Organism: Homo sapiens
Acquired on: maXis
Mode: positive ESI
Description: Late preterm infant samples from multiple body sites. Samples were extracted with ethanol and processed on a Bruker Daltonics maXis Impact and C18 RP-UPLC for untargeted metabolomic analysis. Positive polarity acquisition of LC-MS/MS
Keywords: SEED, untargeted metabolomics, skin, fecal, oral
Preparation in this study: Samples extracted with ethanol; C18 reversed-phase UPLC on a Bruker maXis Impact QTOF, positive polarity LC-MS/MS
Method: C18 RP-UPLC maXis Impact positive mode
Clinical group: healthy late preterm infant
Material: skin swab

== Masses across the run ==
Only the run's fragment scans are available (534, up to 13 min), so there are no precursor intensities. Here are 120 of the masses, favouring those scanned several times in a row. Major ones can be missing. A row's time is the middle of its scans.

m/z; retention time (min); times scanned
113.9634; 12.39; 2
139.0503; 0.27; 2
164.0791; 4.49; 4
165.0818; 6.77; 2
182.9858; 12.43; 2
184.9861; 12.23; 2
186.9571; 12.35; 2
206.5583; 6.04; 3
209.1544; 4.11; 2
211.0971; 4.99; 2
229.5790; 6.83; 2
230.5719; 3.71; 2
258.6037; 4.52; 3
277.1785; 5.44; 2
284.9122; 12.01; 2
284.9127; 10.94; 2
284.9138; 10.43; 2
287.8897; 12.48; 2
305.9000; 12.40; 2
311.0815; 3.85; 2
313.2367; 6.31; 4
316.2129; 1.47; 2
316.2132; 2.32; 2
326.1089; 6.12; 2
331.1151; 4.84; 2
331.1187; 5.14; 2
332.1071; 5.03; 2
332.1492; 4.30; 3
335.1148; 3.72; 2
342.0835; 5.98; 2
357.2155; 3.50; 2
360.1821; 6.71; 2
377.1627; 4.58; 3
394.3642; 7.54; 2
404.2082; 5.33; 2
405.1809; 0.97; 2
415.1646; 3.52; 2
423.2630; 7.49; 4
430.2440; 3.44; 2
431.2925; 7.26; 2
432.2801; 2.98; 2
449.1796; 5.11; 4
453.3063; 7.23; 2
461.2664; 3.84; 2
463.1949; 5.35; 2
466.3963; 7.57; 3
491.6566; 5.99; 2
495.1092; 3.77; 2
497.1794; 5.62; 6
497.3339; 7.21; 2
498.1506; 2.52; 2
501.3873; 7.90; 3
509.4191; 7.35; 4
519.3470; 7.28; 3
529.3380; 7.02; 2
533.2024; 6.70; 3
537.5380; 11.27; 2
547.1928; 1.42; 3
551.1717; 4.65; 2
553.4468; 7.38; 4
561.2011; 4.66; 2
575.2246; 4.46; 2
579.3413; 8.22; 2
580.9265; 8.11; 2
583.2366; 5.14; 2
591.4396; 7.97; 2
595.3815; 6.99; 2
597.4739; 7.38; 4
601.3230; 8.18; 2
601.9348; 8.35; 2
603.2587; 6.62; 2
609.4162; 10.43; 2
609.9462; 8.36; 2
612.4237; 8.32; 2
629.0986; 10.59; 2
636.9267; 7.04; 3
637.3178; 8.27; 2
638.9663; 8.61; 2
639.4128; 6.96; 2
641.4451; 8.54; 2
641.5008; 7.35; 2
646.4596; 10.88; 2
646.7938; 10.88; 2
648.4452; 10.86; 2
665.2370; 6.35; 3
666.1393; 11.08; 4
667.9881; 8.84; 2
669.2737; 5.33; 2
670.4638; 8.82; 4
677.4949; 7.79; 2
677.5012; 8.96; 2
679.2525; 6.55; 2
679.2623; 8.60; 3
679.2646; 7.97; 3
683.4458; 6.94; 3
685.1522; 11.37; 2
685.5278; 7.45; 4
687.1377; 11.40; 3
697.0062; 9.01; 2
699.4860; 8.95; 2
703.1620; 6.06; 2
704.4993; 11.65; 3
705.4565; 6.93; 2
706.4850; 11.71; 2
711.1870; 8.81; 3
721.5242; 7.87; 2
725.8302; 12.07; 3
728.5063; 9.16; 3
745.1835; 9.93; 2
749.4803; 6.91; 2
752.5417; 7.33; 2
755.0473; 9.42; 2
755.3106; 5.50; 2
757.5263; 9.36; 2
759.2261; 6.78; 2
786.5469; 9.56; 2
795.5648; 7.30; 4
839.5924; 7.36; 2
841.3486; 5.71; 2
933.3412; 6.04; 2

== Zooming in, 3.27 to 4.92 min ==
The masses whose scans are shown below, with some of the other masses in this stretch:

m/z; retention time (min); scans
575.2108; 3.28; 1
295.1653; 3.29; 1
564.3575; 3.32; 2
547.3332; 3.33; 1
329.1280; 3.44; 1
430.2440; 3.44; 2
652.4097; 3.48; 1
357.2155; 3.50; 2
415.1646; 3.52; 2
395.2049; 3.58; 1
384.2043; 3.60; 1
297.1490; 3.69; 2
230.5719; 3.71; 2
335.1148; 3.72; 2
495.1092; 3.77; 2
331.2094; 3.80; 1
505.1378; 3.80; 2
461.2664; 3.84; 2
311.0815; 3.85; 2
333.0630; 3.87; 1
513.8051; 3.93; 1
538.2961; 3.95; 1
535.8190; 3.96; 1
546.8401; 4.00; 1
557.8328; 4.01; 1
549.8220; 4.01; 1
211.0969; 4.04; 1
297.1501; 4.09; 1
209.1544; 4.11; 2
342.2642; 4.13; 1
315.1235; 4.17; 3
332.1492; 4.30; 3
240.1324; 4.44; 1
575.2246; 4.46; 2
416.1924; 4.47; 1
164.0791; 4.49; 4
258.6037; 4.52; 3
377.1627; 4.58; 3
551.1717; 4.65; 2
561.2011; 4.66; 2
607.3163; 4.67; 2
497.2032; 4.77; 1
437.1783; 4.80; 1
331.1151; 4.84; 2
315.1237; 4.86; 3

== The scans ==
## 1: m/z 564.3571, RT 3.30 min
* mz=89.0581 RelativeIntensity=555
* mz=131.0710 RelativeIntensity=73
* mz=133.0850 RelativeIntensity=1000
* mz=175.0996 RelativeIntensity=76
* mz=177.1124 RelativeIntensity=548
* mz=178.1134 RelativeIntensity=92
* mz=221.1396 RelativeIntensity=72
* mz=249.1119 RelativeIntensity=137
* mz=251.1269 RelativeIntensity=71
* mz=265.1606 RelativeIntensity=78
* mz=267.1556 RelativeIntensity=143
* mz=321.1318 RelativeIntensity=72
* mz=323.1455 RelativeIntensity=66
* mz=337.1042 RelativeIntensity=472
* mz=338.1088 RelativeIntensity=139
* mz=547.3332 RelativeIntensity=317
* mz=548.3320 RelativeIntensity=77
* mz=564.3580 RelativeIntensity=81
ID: Peaks explained: 548.3320 C23H50NO13+, 547.3332 C24H51O13+, 265.1606 C19H21O+, 177.1124 C8H17O4+, 133.0850 C6H13O3+, 89.0581 C4H9O2+. Level 3: C24H50O13 | [M+NH4]+ | dodecaethylene glycol or isomer | OCCOCCOCCOCCOCCOCCOCCOCCOCCOCCOCCOCCO. (Organic oxygen compounds / Organooxygen compounds)

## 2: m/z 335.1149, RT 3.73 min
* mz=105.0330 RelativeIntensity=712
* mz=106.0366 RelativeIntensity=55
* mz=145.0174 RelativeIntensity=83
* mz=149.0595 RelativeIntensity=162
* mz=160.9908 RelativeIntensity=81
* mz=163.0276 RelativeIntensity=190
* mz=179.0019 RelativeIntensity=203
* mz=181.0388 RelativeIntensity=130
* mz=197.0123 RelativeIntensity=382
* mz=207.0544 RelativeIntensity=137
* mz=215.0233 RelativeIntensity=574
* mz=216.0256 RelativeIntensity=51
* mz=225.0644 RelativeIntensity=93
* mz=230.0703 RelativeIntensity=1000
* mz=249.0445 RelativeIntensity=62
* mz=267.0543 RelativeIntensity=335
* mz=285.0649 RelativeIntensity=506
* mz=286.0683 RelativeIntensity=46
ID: Likely metal adduct ion.

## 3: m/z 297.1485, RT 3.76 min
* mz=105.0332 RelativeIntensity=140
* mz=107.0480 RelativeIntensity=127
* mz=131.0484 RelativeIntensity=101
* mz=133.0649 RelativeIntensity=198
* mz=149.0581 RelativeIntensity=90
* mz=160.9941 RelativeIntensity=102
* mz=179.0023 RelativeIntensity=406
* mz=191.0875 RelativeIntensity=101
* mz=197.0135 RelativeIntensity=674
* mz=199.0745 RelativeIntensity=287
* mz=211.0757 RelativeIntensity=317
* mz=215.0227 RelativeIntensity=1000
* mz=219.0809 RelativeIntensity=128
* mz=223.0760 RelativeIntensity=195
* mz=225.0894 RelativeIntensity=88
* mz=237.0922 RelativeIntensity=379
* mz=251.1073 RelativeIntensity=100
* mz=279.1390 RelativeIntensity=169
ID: Precursor loses H2O to 279.1390, C2H6O to 251.1073. Ion C19H21O3+, likely [M+H]+ of C19H20O3; structure open.
Candidates, with the chance of each:
  acerogenin E, O=C1CCCCc2ccc(O)c(c2)-c2cc(ccc2O)CC1 as [M+H]+, p=0.09
  Oc1ccc2cc1-c1cc(ccc1O)CCC(O)CC(O)CC2 as [M+H-H2O]+, p=0.04
  none of these, p=0.87

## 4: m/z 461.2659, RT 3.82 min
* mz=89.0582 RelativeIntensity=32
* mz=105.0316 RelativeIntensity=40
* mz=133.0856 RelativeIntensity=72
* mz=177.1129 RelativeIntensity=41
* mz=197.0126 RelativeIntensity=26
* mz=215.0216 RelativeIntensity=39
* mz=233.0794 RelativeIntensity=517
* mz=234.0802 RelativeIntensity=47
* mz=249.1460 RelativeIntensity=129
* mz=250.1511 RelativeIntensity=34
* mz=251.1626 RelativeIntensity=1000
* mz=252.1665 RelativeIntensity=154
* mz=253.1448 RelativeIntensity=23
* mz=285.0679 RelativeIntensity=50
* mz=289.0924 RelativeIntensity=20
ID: Formula candidates: C25H37N2O6+, score 0.09; C21H43NaO7P+, score 0.09.

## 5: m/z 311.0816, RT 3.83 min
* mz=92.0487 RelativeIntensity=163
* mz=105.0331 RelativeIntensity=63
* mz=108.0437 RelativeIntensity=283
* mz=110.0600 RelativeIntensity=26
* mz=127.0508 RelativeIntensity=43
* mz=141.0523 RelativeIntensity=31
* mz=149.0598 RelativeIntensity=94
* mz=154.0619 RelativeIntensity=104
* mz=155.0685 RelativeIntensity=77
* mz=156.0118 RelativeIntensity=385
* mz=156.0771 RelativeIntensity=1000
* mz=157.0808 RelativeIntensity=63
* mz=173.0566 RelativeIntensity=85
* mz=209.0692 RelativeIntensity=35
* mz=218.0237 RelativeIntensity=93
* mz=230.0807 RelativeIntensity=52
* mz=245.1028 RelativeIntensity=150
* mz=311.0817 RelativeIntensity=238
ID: Fragment formulas: 156.0771 C6H10N3O2+, 156.0118 C6H6NO2S+. [M+H]+ of C12H14N4O4S, probably Sulfadimethoxine, COc1cc(NS(=O)(=O)c2ccc(N)cc2)nc(OC)n1. Class: Benzene and substituted derivatives.
Candidates for C12H14N4O4S [M+H]+, with the chance of each:
  Sulfadimethoxine, COc1cc(NS(=O)(=O)c2ccc(N)cc2)nc(OC)n1, p=0.78
  sulphamoprine, COc1cc(OC)nc(NS(=O)(=O)c2ccc(N)cc2)n1, p=0.09
  Sulfadoxine, COc1ncnc(NS(=O)(=O)c2ccc(N)cc2)c1OC, p=0.05
  none of these, p=0.08

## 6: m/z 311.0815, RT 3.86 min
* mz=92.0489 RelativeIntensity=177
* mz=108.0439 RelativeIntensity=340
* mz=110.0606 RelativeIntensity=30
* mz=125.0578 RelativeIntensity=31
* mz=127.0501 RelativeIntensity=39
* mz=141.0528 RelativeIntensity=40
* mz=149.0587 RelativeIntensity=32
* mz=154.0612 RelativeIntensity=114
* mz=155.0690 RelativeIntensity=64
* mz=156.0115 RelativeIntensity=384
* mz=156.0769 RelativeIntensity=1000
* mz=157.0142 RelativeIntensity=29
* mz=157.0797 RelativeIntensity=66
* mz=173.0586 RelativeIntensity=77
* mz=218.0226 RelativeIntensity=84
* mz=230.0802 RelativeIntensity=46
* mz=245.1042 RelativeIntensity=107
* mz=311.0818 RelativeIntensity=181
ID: Assigned ions: 245.1042 C12H13N4O2+, 156.0769 C6H10N3O2+, 156.0115 C6H6NO2S+, 154.0612 C6H8N3O2+, 108.0439 C6H6NO+, 92.0489 C6H6N+. [M+H]+ of C12H14N4O4S, probably Sulfadimethoxine, COc1cc(NS(=O)(=O)c2ccc(N)cc2)nc(OC)n1. Class: Benzene and substituted derivatives.
Candidates for C12H14N4O4S [M+H]+, with the chance of each:
  Sulfadimethoxine, COc1cc(NS(=O)(=O)c2ccc(N)cc2)nc(OC)n1, p=0.79
  sulphamoprine, COc1cc(OC)nc(NS(=O)(=O)c2ccc(N)cc2)n1, p=0.09
  Sulfadoxine, COc1ncnc(NS(=O)(=O)c2ccc(N)cc2)c1OC, p=0.05
  none of these, p=0.07

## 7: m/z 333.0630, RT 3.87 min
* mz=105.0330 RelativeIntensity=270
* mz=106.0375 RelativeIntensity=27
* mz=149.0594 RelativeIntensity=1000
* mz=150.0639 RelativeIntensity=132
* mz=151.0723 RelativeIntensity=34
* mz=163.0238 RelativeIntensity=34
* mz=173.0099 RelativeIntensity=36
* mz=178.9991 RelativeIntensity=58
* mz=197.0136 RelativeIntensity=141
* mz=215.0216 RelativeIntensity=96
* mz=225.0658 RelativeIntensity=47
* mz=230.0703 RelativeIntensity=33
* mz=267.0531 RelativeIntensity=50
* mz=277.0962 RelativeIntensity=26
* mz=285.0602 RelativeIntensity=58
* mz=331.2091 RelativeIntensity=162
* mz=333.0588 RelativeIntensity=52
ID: Appears at about the same time as scan 5, and the two masses fit one molecule, C12H14N4O4S, as [M+H]+ there and [M+Na]+ here. [M+Na]+ of C12H14N4O4S, probably Sulfadimethoxine, COc1cc(NS(=O)(=O)c2ccc(N)cc2)nc(OC)n1. Class: Benzene and substituted derivatives. This ion alone may not settle the call.

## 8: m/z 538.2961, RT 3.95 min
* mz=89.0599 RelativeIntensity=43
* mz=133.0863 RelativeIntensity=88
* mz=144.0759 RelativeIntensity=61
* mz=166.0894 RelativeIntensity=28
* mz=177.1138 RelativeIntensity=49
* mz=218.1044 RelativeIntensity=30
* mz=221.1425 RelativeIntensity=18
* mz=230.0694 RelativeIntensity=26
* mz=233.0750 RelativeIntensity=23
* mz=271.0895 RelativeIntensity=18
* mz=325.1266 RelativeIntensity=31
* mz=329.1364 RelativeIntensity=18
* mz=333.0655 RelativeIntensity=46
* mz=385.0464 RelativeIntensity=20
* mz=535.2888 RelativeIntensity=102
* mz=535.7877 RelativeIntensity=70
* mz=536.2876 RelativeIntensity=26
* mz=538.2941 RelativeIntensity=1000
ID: Best ion formula, uncertain: C26H45NNaO9+. This ion alone may not settle the call.

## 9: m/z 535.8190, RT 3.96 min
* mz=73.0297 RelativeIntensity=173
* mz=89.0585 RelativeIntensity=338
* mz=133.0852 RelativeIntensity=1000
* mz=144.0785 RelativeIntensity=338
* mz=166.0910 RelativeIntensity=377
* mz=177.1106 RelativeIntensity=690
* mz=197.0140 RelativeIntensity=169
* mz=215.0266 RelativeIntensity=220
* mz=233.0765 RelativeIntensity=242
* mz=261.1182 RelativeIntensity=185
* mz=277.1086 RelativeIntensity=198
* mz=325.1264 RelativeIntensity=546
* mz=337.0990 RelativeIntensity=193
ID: Low-mass fragments fit 89.0585 C4H9O2+, 73.0297 C3H5O2+. Commonly read as 89.0585 (polyethylene glycol unit), though other structures fit.

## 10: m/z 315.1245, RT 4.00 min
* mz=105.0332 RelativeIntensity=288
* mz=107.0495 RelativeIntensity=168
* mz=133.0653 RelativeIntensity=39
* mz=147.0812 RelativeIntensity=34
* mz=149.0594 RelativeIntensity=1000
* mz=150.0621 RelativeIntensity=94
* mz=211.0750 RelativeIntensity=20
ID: Assigned product ions: 149.0594 C9H9O2+, 107.0495 C7H7O+, 105.0332 C7H5O+. Tentatively Diethylene glycol dibenzoate, O=C(OCCOCCOC(=O)c1ccccc1)c1ccccc1 (C18H18O5, [M+H]+).
Candidates for C18H18O5 [M+H]+, with the chance of each:
  Diethylene glycol dibenzoate, O=C(OCCOCCOC(=O)c1ccccc1)c1ccccc1, p=0.55
  none of these, p=0.45

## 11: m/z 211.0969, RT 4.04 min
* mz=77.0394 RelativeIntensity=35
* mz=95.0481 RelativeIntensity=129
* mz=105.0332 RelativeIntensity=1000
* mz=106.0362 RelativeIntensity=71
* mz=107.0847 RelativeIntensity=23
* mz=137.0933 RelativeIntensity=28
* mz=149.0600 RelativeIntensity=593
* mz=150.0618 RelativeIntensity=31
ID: Assigned ions: 149.0600 C9H9O2+, 105.0332 C7H5O+, 95.0481 C6H7O+. [M+H]+ of C11H14O4, probably 2-(2-Hydroxyethoxy)ethyl benzoate, O=C(OCCOCCO)c1ccccc1. Class: Benzene and substituted derivatives.
Candidates for C11H14O4 [M+H]+, with the chance of each:
  2-(2-Hydroxyethoxy)ethyl benzoate, O=C(OCCOCCO)c1ccccc1, p=0.75
  none of these, p=0.25

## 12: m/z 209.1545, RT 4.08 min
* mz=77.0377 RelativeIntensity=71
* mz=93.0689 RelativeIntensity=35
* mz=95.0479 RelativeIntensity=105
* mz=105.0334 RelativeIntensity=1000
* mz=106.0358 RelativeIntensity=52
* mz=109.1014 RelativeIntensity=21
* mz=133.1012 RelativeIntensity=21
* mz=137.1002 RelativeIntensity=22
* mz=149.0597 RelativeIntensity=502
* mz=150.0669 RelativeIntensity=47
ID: Assigned product ions: 105.0334 C7H5O+, 95.0479 C6H7O+, 77.0377 C6H5+. Ion formula C13H21O2+; adduct and structure open.

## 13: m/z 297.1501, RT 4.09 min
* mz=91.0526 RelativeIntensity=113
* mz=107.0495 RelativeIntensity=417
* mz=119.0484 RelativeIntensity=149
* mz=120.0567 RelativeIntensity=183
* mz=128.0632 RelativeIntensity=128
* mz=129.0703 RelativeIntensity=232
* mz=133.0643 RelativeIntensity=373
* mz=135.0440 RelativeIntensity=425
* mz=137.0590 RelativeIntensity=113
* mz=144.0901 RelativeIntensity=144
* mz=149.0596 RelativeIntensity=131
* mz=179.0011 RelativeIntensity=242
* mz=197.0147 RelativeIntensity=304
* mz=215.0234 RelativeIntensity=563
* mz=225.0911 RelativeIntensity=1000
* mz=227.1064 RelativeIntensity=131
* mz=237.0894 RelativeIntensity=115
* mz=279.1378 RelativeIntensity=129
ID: Fragment formulas: 225.0911 C15H13O2+, 135.0440 C8H7O2+, 107.0495 C7H7O+. Ion formula C19H21O3+; adduct and structure open.

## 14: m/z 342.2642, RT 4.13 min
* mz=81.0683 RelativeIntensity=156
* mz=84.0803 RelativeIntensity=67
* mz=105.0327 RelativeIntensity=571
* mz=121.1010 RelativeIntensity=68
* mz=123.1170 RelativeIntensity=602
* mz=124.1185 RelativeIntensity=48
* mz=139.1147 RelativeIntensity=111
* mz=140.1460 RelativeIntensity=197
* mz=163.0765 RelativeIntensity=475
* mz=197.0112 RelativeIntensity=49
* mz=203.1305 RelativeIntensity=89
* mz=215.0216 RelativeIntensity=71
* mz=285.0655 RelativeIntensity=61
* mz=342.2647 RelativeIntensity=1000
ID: Ion formula C19H36NO4+; adduct and structure open. This scan alone may not settle the call.

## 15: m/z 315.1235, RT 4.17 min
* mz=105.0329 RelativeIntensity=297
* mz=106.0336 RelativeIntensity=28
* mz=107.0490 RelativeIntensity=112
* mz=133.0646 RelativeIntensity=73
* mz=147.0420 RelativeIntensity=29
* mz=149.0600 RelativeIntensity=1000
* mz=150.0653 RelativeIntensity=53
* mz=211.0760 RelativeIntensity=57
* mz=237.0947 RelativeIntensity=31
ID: Fragment formulas: 149.0600 C9H9O2+, 107.0490 C7H7O+, 105.0329 C7H5O+. Tentatively Diethylene glycol dibenzoate, O=C(OCCOCCOC(=O)c1ccccc1)c1ccccc1 (C18H18O5, [M+H]+).
Candidates for C18H18O5 [M+H]+, with the chance of each:
  Diethylene glycol dibenzoate, O=C(OCCOCCOC(=O)c1ccccc1)c1ccccc1, p=0.55
  none of these, p=0.45

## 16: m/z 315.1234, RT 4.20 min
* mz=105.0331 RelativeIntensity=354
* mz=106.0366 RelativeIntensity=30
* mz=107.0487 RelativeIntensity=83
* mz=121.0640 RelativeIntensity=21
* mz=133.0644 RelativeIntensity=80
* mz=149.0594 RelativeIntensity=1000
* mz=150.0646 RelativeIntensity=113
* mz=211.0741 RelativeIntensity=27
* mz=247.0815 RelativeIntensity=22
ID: Assigned product ions: 149.0594 C9H9O2+, 105.0331 C7H5O+. Tentatively Diethylene glycol dibenzoate, O=C(OCCOCCOC(=O)c1ccccc1)c1ccccc1 (C18H18O5, [M+H]+).
Candidates for C18H18O5 [M+H]+, with the chance of each:
  Diethylene glycol dibenzoate, O=C(OCCOCCOC(=O)c1ccccc1)c1ccccc1, p=0.56
  none of these, p=0.44

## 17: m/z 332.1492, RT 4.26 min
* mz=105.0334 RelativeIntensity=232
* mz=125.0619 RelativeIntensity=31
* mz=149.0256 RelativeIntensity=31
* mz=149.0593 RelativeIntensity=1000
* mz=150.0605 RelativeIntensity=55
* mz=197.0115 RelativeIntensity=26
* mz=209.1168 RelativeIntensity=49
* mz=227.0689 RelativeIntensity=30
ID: Fragment formulas: 209.1168 C12H17O3+, 149.0593 C9H9O2+, 105.0334 C7H5O+. Best structure, with high confidence: Diethylene glycol dibenzoate, O=C(OCCOCCOC(=O)c1ccccc1)c1ccccc1 (C18H18O5, [M+NH4]+). Class: Benzene and substituted derivatives.
Candidates for C18H18O5 [M+NH4]+, with the chance of each:
  Diethylene glycol dibenzoate, O=C(OCCOCCOC(=O)c1ccccc1)c1ccccc1, p=0.97
  none of these, p=0.03

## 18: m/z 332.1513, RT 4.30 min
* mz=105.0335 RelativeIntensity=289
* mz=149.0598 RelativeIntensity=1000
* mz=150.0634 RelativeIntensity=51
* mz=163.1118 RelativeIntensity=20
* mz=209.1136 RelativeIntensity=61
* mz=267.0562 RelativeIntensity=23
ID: Fragment formulas: 149.0598 C9H9O2+, 105.0335 C7H5O+. Best structure, with high confidence: Diethylene glycol dibenzoate, O=C(OCCOCCOC(=O)c1ccccc1)c1ccccc1 (C18H18O5, [M+NH4]+). Class: Benzene and substituted derivatives.
Candidates for C18H18O5 [M+NH4]+, with the chance of each:
  Diethylene glycol dibenzoate, O=C(OCCOCCOC(=O)c1ccccc1)c1ccccc1, p=0.97
  none of these, p=0.03

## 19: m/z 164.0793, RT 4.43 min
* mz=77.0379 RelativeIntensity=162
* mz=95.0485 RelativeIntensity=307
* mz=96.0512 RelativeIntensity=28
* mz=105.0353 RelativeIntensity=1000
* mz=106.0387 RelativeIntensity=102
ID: Ion formula C10H11O2+; adduct and structure open. What was isolated is the M+1 isotope of that ion.

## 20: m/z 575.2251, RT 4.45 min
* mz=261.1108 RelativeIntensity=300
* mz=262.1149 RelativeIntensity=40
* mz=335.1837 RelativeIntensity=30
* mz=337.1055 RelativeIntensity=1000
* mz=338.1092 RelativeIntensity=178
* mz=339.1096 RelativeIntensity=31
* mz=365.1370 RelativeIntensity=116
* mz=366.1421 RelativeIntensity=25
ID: Best ion formula, uncertain: C31H36NaO9+.

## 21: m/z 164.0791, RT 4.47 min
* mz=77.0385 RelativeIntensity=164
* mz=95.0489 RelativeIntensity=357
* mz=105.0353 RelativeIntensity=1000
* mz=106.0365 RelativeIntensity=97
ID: Ion formula C10H11O2+; adduct and structure open. What was isolated is the M+1 isotope of that ion.

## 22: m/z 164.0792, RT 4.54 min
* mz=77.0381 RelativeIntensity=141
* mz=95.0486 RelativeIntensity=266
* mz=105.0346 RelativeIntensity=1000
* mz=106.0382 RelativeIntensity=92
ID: Ion formula C10H11O2+; adduct and structure open. What was isolated is the M+1 isotope of that ion.

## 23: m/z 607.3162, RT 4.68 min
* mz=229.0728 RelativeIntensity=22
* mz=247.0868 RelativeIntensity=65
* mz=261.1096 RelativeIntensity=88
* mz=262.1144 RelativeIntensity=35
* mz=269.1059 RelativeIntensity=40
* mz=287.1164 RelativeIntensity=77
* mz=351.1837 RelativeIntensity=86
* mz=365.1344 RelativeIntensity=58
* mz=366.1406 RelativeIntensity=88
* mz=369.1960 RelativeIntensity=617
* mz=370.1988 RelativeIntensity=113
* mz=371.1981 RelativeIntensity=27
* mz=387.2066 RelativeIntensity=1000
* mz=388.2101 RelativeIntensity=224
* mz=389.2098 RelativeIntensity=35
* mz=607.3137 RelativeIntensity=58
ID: Ion C33H43N4O7+, likely [M+H]+ of C33H42N4O7; structure open. This scan alone may not settle the call.

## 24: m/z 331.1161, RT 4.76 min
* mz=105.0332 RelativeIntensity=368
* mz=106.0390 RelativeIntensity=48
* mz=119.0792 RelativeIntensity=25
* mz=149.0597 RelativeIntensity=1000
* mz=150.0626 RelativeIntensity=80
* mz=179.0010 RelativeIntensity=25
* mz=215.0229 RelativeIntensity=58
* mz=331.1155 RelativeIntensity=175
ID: Peaks explained: 149.0597 C9H9O2+, 105.0332 C7H5O+. Ion C16H20NaO6+, likely [M+Na]+ of C16H20O6; structure open.
Candidates for C16H20O6 [M+Na]+, with the chance of each:
  2-[2-(2-prop-2-enoyloxyethoxy)ethoxy]ethyl benzoate, C=CC(=O)OCCOCCOCCOC(=O)c1ccccc1, p=0.09
  CCOC(=O)CC1(C2(c3ccccc3)OCCO2)OCCO1, p=0.08
  none of these, p=0.83

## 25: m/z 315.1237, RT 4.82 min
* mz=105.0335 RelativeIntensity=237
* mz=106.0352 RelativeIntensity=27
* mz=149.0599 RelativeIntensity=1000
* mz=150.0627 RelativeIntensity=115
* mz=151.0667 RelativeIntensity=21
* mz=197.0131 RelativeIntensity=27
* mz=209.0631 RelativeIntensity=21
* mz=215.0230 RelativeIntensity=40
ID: Tentatively Diethylene glycol dibenzoate, O=C(OCCOCCOC(=O)c1ccccc1)c1ccccc1 (C18H18O5, [M+H]+).
Candidates for C18H18O5 [M+H]+, with the chance of each:
  Diethylene glycol dibenzoate, O=C(OCCOCCOC(=O)c1ccccc1)c1ccccc1, p=0.56
  none of these, p=0.44

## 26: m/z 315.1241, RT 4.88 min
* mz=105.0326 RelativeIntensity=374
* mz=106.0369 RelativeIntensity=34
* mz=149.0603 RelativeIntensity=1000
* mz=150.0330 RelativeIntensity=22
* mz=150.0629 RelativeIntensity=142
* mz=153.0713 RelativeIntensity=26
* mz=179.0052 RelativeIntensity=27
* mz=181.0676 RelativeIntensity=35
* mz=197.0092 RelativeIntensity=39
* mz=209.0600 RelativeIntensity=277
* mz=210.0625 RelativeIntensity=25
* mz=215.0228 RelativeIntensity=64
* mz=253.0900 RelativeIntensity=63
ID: Peaks explained: 209.0600 C14H9O2+, 149.0603 C9H9O2+, 105.0326 C7H5O+. Tentatively Diethylene glycol dibenzoate, O=C(OCCOCCOC(=O)c1ccccc1)c1ccccc1 (C18H18O5, [M+H]+). Class: Benzene and substituted derivatives.
Candidates for C18H18O5 [M+H]+, with the chance of each:
  Diethylene glycol dibenzoate, O=C(OCCOCCOC(=O)c1ccccc1)c1ccccc1, p=0.52
  O=C(OCCOCCO)c1ccc(C(=O)c2ccccc2)cc1 (in silico), p=0.08
  none of these, p=0.40

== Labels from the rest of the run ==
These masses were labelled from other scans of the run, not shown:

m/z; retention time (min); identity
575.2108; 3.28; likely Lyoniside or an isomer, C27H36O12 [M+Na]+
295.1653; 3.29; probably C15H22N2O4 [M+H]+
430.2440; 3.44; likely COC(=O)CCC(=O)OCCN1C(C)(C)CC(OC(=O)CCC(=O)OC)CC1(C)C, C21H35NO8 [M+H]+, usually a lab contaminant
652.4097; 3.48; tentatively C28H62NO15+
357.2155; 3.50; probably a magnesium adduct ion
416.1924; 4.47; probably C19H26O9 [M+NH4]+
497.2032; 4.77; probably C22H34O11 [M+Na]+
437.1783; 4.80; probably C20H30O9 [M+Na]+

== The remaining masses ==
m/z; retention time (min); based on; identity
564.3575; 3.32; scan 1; tentatively dodecaethylene glycol or an isomer, C24H50O13 [M+NH4]+, usually a lab contaminant
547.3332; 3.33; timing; probably [M+H]+ of the molecule that gives 564.3575 (tentatively dodecaethylene glycol or an isomer), usually a lab contaminant
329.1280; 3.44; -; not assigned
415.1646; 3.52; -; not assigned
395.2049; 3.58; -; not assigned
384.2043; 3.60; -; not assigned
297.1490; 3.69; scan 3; probably C19H20O3 [M+H]+
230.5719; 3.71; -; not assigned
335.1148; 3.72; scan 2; probably a metal adduct ion
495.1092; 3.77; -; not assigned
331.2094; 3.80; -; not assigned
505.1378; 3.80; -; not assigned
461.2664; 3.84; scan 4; not assigned
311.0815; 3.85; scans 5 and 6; likely Sulfadimethoxine, C12H14N4O4S [M+H]+, often an added standard
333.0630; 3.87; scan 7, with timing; probably [M+Na]+ of the molecule that gives 311.0815 (likely Sulfadimethoxine), often an added standard
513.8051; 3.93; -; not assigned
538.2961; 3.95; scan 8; tentatively C26H45NNaO9+
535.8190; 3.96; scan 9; not assigned
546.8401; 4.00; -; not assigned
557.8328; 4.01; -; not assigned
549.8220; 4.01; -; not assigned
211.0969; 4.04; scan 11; likely 2-(2-Hydroxyethoxy)ethyl benzoate, C11H14O4 [M+H]+, usually a lab contaminant
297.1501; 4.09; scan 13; C19H21O3+
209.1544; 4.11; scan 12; C13H21O2+
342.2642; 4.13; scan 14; probably C19H36NO4+
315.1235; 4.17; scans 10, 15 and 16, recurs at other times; tentatively Diethylene glycol dibenzoate, C18H18O5 [M+H]+, usually a lab contaminant (perhaps background, or a peak's tail)
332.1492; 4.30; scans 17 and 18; Diethylene glycol dibenzoate, C18H18O5 [M+NH4]+, usually a lab contaminant
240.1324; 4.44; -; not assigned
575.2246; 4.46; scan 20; tentatively C31H36NaO9+
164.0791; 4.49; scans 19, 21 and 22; perhaps an isotope peak of C10H11O2+
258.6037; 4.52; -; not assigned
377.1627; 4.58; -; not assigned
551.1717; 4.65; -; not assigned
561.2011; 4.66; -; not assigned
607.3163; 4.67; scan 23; probably C33H42N4O7 [M+H]+
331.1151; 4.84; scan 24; probably C16H20O6 [M+Na]+
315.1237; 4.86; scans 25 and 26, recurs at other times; tentatively Diethylene glycol dibenzoate, C18H18O5 [M+H]+, usually a lab contaminant (perhaps background, or a peak's tail)

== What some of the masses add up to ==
- At 3.32 min, 2 masses probably come from one molecule, tentatively dodecaethylene glycol or an isomer (C24H50O13), usually a lab contaminant: 564.3575 [M+NH4]+ and 547.3332 [M+H]+.
- At 3.85 min, 2 masses probably come from one molecule, likely Sulfadimethoxine (C12H14N4O4S), often an added standard: 311.0815 [M+H]+ and 333.0630 [M+Na]+.